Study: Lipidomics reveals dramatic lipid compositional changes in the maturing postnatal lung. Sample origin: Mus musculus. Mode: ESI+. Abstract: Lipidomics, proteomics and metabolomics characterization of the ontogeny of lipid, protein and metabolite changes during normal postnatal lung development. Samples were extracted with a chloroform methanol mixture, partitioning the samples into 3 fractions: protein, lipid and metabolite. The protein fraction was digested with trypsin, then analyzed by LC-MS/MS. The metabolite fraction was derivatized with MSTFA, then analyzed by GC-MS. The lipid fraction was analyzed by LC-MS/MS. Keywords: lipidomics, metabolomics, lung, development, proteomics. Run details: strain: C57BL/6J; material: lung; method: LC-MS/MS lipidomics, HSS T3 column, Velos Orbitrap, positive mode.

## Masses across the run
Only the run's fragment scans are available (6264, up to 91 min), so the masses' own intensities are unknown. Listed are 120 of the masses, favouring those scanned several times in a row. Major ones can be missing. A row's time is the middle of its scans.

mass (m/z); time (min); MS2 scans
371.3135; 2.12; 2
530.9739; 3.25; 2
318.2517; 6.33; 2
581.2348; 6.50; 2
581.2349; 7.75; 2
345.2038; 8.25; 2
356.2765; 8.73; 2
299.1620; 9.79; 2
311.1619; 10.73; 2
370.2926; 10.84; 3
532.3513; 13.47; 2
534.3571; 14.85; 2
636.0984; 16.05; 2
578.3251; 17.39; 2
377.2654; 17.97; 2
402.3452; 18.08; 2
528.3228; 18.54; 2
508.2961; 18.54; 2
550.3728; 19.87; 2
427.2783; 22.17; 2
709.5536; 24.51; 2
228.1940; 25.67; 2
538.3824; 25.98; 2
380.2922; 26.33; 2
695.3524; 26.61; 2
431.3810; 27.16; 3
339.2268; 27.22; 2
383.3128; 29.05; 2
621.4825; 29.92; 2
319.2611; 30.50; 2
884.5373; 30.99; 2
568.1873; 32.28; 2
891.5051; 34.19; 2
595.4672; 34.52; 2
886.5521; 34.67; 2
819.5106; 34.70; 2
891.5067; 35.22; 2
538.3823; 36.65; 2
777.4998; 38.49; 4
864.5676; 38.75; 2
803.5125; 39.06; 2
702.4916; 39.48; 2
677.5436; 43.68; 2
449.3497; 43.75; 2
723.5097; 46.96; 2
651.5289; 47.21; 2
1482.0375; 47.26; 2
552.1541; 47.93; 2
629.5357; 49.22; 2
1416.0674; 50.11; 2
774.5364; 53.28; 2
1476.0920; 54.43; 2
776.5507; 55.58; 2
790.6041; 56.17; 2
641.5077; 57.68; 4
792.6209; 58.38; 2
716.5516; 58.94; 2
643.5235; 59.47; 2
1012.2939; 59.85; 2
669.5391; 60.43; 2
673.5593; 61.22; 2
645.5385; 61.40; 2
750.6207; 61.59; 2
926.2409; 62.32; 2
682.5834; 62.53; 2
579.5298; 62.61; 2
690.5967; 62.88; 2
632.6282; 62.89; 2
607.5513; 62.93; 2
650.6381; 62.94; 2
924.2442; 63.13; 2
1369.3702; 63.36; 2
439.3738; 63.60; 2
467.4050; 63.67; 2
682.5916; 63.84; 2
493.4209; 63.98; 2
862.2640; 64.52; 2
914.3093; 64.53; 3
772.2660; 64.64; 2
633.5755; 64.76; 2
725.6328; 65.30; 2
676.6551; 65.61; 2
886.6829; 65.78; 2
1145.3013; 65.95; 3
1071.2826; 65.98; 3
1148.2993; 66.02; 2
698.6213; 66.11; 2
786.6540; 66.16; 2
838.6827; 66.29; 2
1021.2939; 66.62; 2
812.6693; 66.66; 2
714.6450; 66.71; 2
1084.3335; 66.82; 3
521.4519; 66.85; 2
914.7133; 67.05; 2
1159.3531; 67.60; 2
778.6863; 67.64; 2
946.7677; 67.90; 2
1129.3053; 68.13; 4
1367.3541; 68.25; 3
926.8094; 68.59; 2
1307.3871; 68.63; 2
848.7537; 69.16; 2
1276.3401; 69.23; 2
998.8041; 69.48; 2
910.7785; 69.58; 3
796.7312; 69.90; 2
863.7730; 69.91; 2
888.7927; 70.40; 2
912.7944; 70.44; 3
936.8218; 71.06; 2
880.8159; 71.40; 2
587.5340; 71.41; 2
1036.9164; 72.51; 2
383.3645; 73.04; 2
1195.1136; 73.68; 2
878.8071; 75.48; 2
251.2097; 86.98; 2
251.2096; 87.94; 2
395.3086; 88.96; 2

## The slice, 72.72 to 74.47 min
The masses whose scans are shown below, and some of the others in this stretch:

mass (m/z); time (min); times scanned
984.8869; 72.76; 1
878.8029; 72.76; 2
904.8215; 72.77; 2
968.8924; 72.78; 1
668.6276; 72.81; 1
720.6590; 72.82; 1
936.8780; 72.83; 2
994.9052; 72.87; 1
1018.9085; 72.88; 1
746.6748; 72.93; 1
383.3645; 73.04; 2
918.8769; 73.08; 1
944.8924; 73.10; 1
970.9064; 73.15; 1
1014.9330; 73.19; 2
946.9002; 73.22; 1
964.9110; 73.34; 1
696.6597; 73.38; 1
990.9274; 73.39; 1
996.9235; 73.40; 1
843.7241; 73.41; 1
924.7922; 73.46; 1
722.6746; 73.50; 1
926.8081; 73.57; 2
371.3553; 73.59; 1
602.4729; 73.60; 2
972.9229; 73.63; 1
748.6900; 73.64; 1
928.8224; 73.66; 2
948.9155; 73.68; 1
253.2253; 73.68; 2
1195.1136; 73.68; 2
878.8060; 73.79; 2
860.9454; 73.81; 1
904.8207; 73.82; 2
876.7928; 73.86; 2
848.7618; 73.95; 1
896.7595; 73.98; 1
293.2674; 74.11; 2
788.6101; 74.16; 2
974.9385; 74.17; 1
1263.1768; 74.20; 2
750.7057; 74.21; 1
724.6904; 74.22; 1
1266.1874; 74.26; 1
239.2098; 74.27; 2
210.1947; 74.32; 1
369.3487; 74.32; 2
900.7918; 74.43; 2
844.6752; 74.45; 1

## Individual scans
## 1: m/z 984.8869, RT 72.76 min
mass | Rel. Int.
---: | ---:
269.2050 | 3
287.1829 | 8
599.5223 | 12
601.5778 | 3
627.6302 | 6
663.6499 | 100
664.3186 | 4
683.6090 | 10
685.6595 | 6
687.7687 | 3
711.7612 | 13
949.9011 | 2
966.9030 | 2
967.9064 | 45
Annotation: Tentative composition C63H118NO6+. Estimated probability 0.81.
Peaks: m/z 599.5223 C36H71O6+; m/z 287.1829 C15H27O5+

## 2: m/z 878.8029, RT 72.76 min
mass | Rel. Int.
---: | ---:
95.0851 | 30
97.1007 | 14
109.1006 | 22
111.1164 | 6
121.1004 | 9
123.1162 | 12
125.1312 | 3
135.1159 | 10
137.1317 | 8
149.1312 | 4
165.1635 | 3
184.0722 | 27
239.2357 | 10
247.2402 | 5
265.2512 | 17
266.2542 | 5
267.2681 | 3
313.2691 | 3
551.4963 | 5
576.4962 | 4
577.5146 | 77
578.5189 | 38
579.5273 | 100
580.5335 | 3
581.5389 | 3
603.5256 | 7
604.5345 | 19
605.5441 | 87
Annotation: Tentative composition C55H106NO6+. The selected precursor is its M+2 isotope peak. Estimated probability 0.70.

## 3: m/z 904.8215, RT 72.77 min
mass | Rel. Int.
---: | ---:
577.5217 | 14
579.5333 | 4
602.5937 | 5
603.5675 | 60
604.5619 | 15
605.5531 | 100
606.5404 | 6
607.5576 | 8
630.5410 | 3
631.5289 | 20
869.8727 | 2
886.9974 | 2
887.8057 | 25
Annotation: Composition C57H110NO6+; not identified further. A better scan would help confirm this.

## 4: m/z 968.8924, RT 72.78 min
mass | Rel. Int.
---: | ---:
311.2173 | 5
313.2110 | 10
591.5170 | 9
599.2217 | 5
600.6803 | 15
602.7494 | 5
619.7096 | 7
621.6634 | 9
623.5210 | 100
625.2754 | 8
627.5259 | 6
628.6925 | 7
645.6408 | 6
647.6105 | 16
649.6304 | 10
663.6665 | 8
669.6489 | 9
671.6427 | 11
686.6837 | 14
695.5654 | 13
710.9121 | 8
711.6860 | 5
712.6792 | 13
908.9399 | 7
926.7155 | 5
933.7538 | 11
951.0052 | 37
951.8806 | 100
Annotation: Tentative composition C63H118NO5+.

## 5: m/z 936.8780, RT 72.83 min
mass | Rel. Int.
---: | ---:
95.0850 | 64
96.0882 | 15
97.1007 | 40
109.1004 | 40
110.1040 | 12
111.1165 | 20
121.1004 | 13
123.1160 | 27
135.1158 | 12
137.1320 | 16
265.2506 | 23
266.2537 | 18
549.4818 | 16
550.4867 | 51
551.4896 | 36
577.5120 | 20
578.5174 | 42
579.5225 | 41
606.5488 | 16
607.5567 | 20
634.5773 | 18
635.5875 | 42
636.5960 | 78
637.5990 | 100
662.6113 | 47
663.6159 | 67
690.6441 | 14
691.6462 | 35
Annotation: Low-mass fragments fit 137.1320 C10H17+, 135.1158 C10H15+, 123.1160 C9H15+, 121.1004 C9H13+, 111.1165 C8H15+, 109.1004 C8H13+, 97.1007 C7H13+, 95.0850 C7H11+. No formula scored well. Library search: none.

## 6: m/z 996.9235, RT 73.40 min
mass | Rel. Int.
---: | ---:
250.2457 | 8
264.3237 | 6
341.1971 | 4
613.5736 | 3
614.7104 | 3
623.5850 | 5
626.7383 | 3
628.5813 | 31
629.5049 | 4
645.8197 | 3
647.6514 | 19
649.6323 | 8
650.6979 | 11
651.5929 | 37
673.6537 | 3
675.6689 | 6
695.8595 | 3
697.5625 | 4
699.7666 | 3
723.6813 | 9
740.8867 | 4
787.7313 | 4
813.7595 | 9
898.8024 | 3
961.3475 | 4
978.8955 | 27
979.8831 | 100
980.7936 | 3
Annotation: Tentative composition C65H122NO5+. Estimated probability 0.56.
Peaks: m/z 978.8955 C65H118O5+•; m/z 723.6813 C46H91O5+; m/z 651.5929 C44H77NO2+•; m/z 628.5813 C38H78NO5+

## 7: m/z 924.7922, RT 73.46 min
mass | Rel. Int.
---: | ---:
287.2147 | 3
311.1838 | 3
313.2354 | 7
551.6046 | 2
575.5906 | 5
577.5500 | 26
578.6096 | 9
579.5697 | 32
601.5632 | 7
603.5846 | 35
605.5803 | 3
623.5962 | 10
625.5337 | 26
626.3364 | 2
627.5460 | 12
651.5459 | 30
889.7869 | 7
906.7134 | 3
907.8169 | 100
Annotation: Composition C57H107NNaO6+; not identified further. This ion alone may not settle the call.

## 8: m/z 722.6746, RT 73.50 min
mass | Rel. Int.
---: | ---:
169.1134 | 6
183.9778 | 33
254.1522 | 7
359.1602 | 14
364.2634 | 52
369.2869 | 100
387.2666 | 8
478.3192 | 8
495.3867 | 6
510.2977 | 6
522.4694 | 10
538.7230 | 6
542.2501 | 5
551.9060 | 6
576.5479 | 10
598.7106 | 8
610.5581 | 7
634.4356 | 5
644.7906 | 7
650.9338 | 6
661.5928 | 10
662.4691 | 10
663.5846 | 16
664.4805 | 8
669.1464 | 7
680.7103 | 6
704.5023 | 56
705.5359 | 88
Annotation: Tentative composition C49H88NO2+. A better scan would help confirm this. Some main peaks are unassigned, so the spectrum may be mixed.

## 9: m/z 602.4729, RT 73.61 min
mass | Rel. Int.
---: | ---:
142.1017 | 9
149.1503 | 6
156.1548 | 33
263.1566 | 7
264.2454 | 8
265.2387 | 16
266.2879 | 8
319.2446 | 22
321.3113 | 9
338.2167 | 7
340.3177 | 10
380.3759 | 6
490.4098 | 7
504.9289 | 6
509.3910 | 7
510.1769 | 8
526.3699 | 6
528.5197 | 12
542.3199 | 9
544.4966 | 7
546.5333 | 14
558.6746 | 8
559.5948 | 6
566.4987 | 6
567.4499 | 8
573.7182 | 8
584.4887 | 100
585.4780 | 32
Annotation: Tentative composition C37H64NO5+.

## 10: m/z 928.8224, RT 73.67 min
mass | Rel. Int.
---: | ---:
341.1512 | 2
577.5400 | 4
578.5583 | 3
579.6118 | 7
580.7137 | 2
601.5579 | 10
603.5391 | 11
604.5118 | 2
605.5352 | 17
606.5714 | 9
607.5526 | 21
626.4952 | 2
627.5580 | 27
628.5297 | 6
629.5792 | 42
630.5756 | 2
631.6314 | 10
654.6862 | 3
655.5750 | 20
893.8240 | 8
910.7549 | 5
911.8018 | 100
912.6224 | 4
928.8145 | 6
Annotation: Tentative composition C59H110NO6+. Estimated probability 0.74.
Peaks: m/z 911.8018 C59H107O6+; m/z 605.5352 C38H71NO4+•

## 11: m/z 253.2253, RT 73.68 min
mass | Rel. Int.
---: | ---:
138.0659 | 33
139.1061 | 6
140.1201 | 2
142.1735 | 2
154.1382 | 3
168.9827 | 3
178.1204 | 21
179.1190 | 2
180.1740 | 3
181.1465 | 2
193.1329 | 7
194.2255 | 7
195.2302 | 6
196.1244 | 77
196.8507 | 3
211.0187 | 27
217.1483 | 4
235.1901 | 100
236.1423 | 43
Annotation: Composition C15H29N2O+; not identified further. A better scan would help confirm this. Some main peaks are unassigned, so the spectrum may be mixed.

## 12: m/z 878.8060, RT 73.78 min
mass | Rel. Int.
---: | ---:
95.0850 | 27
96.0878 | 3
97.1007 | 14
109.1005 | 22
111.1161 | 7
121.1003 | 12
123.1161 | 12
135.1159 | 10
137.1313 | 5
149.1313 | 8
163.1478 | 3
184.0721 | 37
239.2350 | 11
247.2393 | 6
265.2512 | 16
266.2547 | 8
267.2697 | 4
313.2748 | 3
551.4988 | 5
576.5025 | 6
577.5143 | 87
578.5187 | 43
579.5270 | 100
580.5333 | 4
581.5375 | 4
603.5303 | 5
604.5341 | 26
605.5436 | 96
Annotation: Lipid: TG 52:1 (C55H104O6, [M+NH4]+). Sum composition; the individual chains are not resolved.
Peaks: m/z 577.5143 C37H69O4+; m/z 551.4988 C35H67O4+; m/z 265.2512 C18H33O+; m/z 239.2350 C16H31O+; m/z 149.1313 C11H17+; m/z 137.1313 C10H17+; m/z 135.1159 C10H15+; m/z 123.1161 C9H15+; m/z 121.1003 C9H13+; m/z 111.1161 C8H15+; m/z 109.1005 C8H13+; m/z 97.1007 C7H13+; m/z 95.0850 C7H11+

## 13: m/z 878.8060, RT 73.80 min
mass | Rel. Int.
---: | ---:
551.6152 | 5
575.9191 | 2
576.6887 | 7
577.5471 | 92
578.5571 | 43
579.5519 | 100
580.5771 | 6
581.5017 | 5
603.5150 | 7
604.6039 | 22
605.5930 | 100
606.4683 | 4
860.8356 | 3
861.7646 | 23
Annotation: Composition C55H108NO6+; not identified further. A better scan would help confirm this.

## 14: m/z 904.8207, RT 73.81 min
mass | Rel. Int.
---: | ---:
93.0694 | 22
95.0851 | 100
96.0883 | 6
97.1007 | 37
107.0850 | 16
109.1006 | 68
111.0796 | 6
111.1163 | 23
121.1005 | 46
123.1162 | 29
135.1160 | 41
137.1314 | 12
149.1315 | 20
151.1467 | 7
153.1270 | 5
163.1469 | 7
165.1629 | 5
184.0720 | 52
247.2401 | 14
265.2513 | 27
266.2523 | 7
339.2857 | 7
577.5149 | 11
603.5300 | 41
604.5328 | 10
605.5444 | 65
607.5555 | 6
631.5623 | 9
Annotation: [M+NH4]+ of TG 54:2, C57H106O6 (rule-based lipid annotation). Sum composition; the individual chains are not resolved.
Peaks: m/z 631.5623 C41H75O4+; m/z 605.5444 C39H73O4+; m/z 603.5300 C39H71O4+; m/z 577.5149 C37H69O4+; m/z 265.2513 C18H33O+; m/z 247.2401 C18H31+; m/z 165.1629 C12H21+; m/z 163.1469 C12H19+; m/z 153.1270 C10H17O+; m/z 151.1467 C11H19+; m/z 149.1315 C11H17+; m/z 137.1314 C10H17+; m/z 135.1160 C10H15+; m/z 123.1162 C9H15+; m/z 121.1005 C9H13+; m/z 111.1163 C8H15+; m/z 111.0796 C7H11O+; m/z 109.1006 C8H13+; m/z 107.0850 C8H11+; m/z 97.1007 C7H13+; m/z 95.0851 C7H11+; m/z 93.0694 C7H9+

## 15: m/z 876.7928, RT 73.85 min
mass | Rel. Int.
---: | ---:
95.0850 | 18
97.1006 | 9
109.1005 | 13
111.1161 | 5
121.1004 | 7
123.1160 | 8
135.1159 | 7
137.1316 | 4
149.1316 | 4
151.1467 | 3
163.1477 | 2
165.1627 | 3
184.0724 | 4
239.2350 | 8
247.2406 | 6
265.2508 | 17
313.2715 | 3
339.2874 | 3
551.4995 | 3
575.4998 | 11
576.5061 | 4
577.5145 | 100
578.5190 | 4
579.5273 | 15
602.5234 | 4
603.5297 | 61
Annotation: Lipid: TG 52:2 (C55H102O6, [M+NH4]+). Sum composition; the individual chains are not resolved.
Peaks: m/z 603.5297 C39H71O4+; m/z 577.5145 C37H69O4+; m/z 575.4998 C37H67O4+; m/z 265.2508 C18H33O+; m/z 247.2406 C18H31+; m/z 239.2350 C16H31O+; m/z 149.1316 C11H17+; m/z 137.1316 C10H17+; m/z 135.1159 C10H15+; m/z 123.1160 C9H15+; m/z 121.1004 C9H13+; m/z 111.1161 C8H15+; m/z 109.1005 C8H13+; m/z 97.1006 C7H13+; m/z 95.0850 C7H11+

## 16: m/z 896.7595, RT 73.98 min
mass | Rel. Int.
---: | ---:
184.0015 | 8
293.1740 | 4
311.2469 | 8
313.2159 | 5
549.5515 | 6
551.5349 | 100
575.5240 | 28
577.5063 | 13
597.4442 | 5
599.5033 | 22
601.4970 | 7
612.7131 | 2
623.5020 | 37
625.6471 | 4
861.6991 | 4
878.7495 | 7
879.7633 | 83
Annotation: Tentative composition C57H102NO6+. Estimated probability 0.74. Likely class: Glycerolipids.
Peaks: m/z 879.7633 C57H101NO5+•; m/z 623.5020 C41H67O4+; m/z 575.5240 C37H69NO3+•; m/z 551.5349 C36H71O3+

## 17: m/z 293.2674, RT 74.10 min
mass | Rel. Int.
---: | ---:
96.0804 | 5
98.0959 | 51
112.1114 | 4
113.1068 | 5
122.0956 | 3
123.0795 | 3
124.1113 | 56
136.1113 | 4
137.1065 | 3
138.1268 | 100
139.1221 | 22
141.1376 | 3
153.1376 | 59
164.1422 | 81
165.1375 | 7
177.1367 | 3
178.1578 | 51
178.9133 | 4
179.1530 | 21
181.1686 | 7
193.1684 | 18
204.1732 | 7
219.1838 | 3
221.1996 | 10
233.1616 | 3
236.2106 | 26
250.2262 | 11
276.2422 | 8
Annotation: C17H33N4+; most likely C17H32N4 as [M+H]+. No structure assigned. Estimated probability 0.95.
Peaks: m/z 276.2422 C17H30N3+; m/z 250.2262 C15H28N3+; m/z 236.2106 C14H26N3+; m/z 221.1996 C14H25N2+; m/z 204.1732 C14H22N+; m/z 193.1684 C12H21N2+; m/z 181.1686 C11H21N2+; m/z 179.1530 C11H19N2+; m/z 178.1578 C12H20N+; m/z 165.1375 C10H17N2+; m/z 164.1422 C11H18N+; m/z 153.1376 C9H17N2+; m/z 139.1221 C8H15N2+; m/z 138.1268 C9H16N+; m/z 124.1113 C8H14N+; m/z 113.1068 C6H13N2+; m/z 98.0959 C6H12N+; m/z 96.0804 C6H10N+

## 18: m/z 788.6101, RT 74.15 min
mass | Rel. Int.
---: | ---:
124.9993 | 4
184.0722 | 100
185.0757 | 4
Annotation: C44H87NO8P+; most likely C44H86NO8P as [M+H]+. No structure assigned. Estimated probability 0.99. Likely class: Glycerophospholipids.
Peaks: m/z 184.0722 C5H15NO4P+

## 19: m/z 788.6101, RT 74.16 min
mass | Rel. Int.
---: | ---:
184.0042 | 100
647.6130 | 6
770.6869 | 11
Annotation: Tentative composition C44H87NO8P+.

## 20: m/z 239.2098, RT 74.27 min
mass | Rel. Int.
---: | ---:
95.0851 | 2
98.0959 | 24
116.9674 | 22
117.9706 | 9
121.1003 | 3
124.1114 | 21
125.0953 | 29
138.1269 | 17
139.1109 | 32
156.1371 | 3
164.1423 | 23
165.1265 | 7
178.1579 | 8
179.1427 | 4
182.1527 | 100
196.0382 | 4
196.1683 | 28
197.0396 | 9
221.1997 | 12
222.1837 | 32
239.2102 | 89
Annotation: C14H27N2O+; most likely C14H26N2O as [M+H]+. No structure assigned. Estimated probability 0.72.
Peaks: m/z 239.2102 precursor; m/z 222.1837 C14H24NO+; m/z 221.1997 C14H25N2+; m/z 196.1683 C12H22NO+; m/z 182.1527 C11H20NO+; m/z 178.1579 C12H20N+; m/z 165.1265 C11H17O+; m/z 164.1423 C11H18N+; m/z 139.1109 C9H15O+; m/z 138.1269 C9H16N+; m/z 125.0953 C8H13O+; m/z 124.1114 C8H14N+; m/z 98.0959 C6H12N+

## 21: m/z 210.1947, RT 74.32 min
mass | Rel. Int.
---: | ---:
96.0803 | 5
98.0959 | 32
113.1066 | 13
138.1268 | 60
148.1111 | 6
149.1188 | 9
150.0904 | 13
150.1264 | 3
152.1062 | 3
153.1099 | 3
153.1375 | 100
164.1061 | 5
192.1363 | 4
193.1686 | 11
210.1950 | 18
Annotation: C12H24N3+; most likely C12H23N3 as [M+H]+. No structure assigned. Estimated probability 0.85.
Peaks: m/z 210.1950 precursor; m/z 193.1686 C12H21N2+; m/z 153.1375 C9H17N2+; m/z 138.1268 C9H16N+; m/z 113.1066 C6H13N2+; m/z 98.0959 C6H12N+; m/z 96.0803 C6H10N+

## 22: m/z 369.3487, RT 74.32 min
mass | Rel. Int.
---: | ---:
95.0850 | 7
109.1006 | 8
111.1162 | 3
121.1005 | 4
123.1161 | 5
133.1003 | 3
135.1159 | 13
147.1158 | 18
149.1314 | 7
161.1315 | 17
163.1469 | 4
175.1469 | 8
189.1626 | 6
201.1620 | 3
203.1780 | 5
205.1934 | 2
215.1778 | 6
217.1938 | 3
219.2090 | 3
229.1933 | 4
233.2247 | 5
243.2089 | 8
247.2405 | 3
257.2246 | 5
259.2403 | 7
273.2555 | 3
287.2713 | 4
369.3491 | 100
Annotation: Composition C27H45+; not identified further. Estimated probability 1.00.
Peaks: m/z 369.3491 precursor; m/z 287.2713 C21H35+; m/z 273.2555 C20H33+; m/z 259.2403 C19H31+; m/z 257.2246 C19H29+; m/z 247.2405 C18H31+; m/z 243.2089 C18H27+; m/z 233.2247 C17H29+; m/z 229.1933 C17H25+; m/z 219.2090 C16H27+; m/z 217.1938 C16H25+; m/z 215.1778 C16H23+; m/z 205.1934 C15H25+; m/z 203.1780 C15H23+; m/z 201.1620 C15H21+; m/z 189.1626 C14H21+; m/z 175.1469 C13H19+; m/z 163.1469 C12H19+; m/z 161.1315 C12H17+; m/z 149.1314 C11H17+; m/z 147.1158 C11H15+; m/z 135.1159 C10H15+; m/z 133.1003 C10H13+; m/z 123.1161 C9H15+; m/z 121.1005 C9H13+; m/z 111.1162 C8H15+; m/z 109.1006 C8H13+; m/z 95.0850 C7H11+

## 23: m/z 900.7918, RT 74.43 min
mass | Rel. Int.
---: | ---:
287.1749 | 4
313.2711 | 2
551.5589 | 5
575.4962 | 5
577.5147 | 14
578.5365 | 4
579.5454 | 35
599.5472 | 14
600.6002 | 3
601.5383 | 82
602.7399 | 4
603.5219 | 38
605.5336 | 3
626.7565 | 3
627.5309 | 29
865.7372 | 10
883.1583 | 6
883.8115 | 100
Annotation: Tentative composition C57H106NO6+. Estimated probability 0.87.
Peaks: m/z 627.5309 C41H71O4+; m/z 601.5383 C36H73O6+; m/z 579.5454 C41H71O+; m/z 577.5147 C37H69O4+

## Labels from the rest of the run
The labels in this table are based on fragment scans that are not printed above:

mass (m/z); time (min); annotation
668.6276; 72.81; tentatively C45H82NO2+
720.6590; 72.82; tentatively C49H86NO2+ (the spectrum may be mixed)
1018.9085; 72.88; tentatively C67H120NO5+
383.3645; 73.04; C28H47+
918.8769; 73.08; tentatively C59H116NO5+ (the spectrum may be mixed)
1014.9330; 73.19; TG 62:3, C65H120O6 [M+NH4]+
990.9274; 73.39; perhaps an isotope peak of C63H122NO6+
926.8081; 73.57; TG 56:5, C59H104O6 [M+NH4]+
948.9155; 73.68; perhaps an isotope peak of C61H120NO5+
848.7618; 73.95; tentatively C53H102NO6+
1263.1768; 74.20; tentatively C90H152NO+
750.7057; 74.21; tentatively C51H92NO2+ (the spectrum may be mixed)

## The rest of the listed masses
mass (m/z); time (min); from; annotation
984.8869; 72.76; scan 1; tentatively C63H118NO6+
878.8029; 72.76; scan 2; perhaps an isotope peak of C55H106NO6+
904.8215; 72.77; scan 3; probably C57H110NO6+
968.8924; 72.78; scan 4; tentatively C63H118NO5+
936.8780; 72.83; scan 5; not assigned
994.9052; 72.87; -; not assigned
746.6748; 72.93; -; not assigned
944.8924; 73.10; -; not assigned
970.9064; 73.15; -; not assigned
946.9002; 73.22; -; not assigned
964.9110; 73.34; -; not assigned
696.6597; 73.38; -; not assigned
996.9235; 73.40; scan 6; tentatively C65H122NO5+
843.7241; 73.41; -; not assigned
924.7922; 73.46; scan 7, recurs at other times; probably C57H107NNaO6+ (perhaps background, or a peak's tail)
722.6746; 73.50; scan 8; tentatively C49H88NO2+ (the spectrum may be mixed)
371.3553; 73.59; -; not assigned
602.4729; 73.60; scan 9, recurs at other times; tentatively C37H64NO5+ (perhaps background, or a peak's tail)
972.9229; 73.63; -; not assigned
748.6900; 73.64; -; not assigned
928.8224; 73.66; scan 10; tentatively C59H110NO6+
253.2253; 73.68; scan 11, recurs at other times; probably C15H29N2O+ (the spectrum may be mixed) (perhaps background, or a peak's tail)
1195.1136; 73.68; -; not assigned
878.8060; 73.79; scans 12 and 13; TG 52:1, C55H104O6 [M+NH4]+
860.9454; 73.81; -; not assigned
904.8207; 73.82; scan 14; TG 54:2, C57H106O6 [M+NH4]+
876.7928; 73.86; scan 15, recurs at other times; TG 52:2, C55H102O6 [M+NH4]+ (perhaps background, or a peak's tail)
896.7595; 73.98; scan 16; tentatively C57H102NO6+
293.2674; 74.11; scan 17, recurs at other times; probably C17H32N4 [M+H]+ (perhaps background, or a peak's tail)
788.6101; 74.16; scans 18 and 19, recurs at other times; probably C44H86NO8P [M+H]+ (perhaps background, or a peak's tail)
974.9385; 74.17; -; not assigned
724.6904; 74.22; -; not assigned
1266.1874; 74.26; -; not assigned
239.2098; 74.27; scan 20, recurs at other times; probably C14H26N2O [M+H]+ (perhaps background, or a peak's tail)
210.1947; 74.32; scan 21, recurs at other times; probably C12H23N3 [M+H]+ (perhaps background, or a peak's tail)
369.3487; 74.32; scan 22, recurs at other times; C27H45+ (perhaps background, or a peak's tail)
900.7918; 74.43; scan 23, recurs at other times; tentatively C57H106NO6+ (perhaps background, or a peak's tail)
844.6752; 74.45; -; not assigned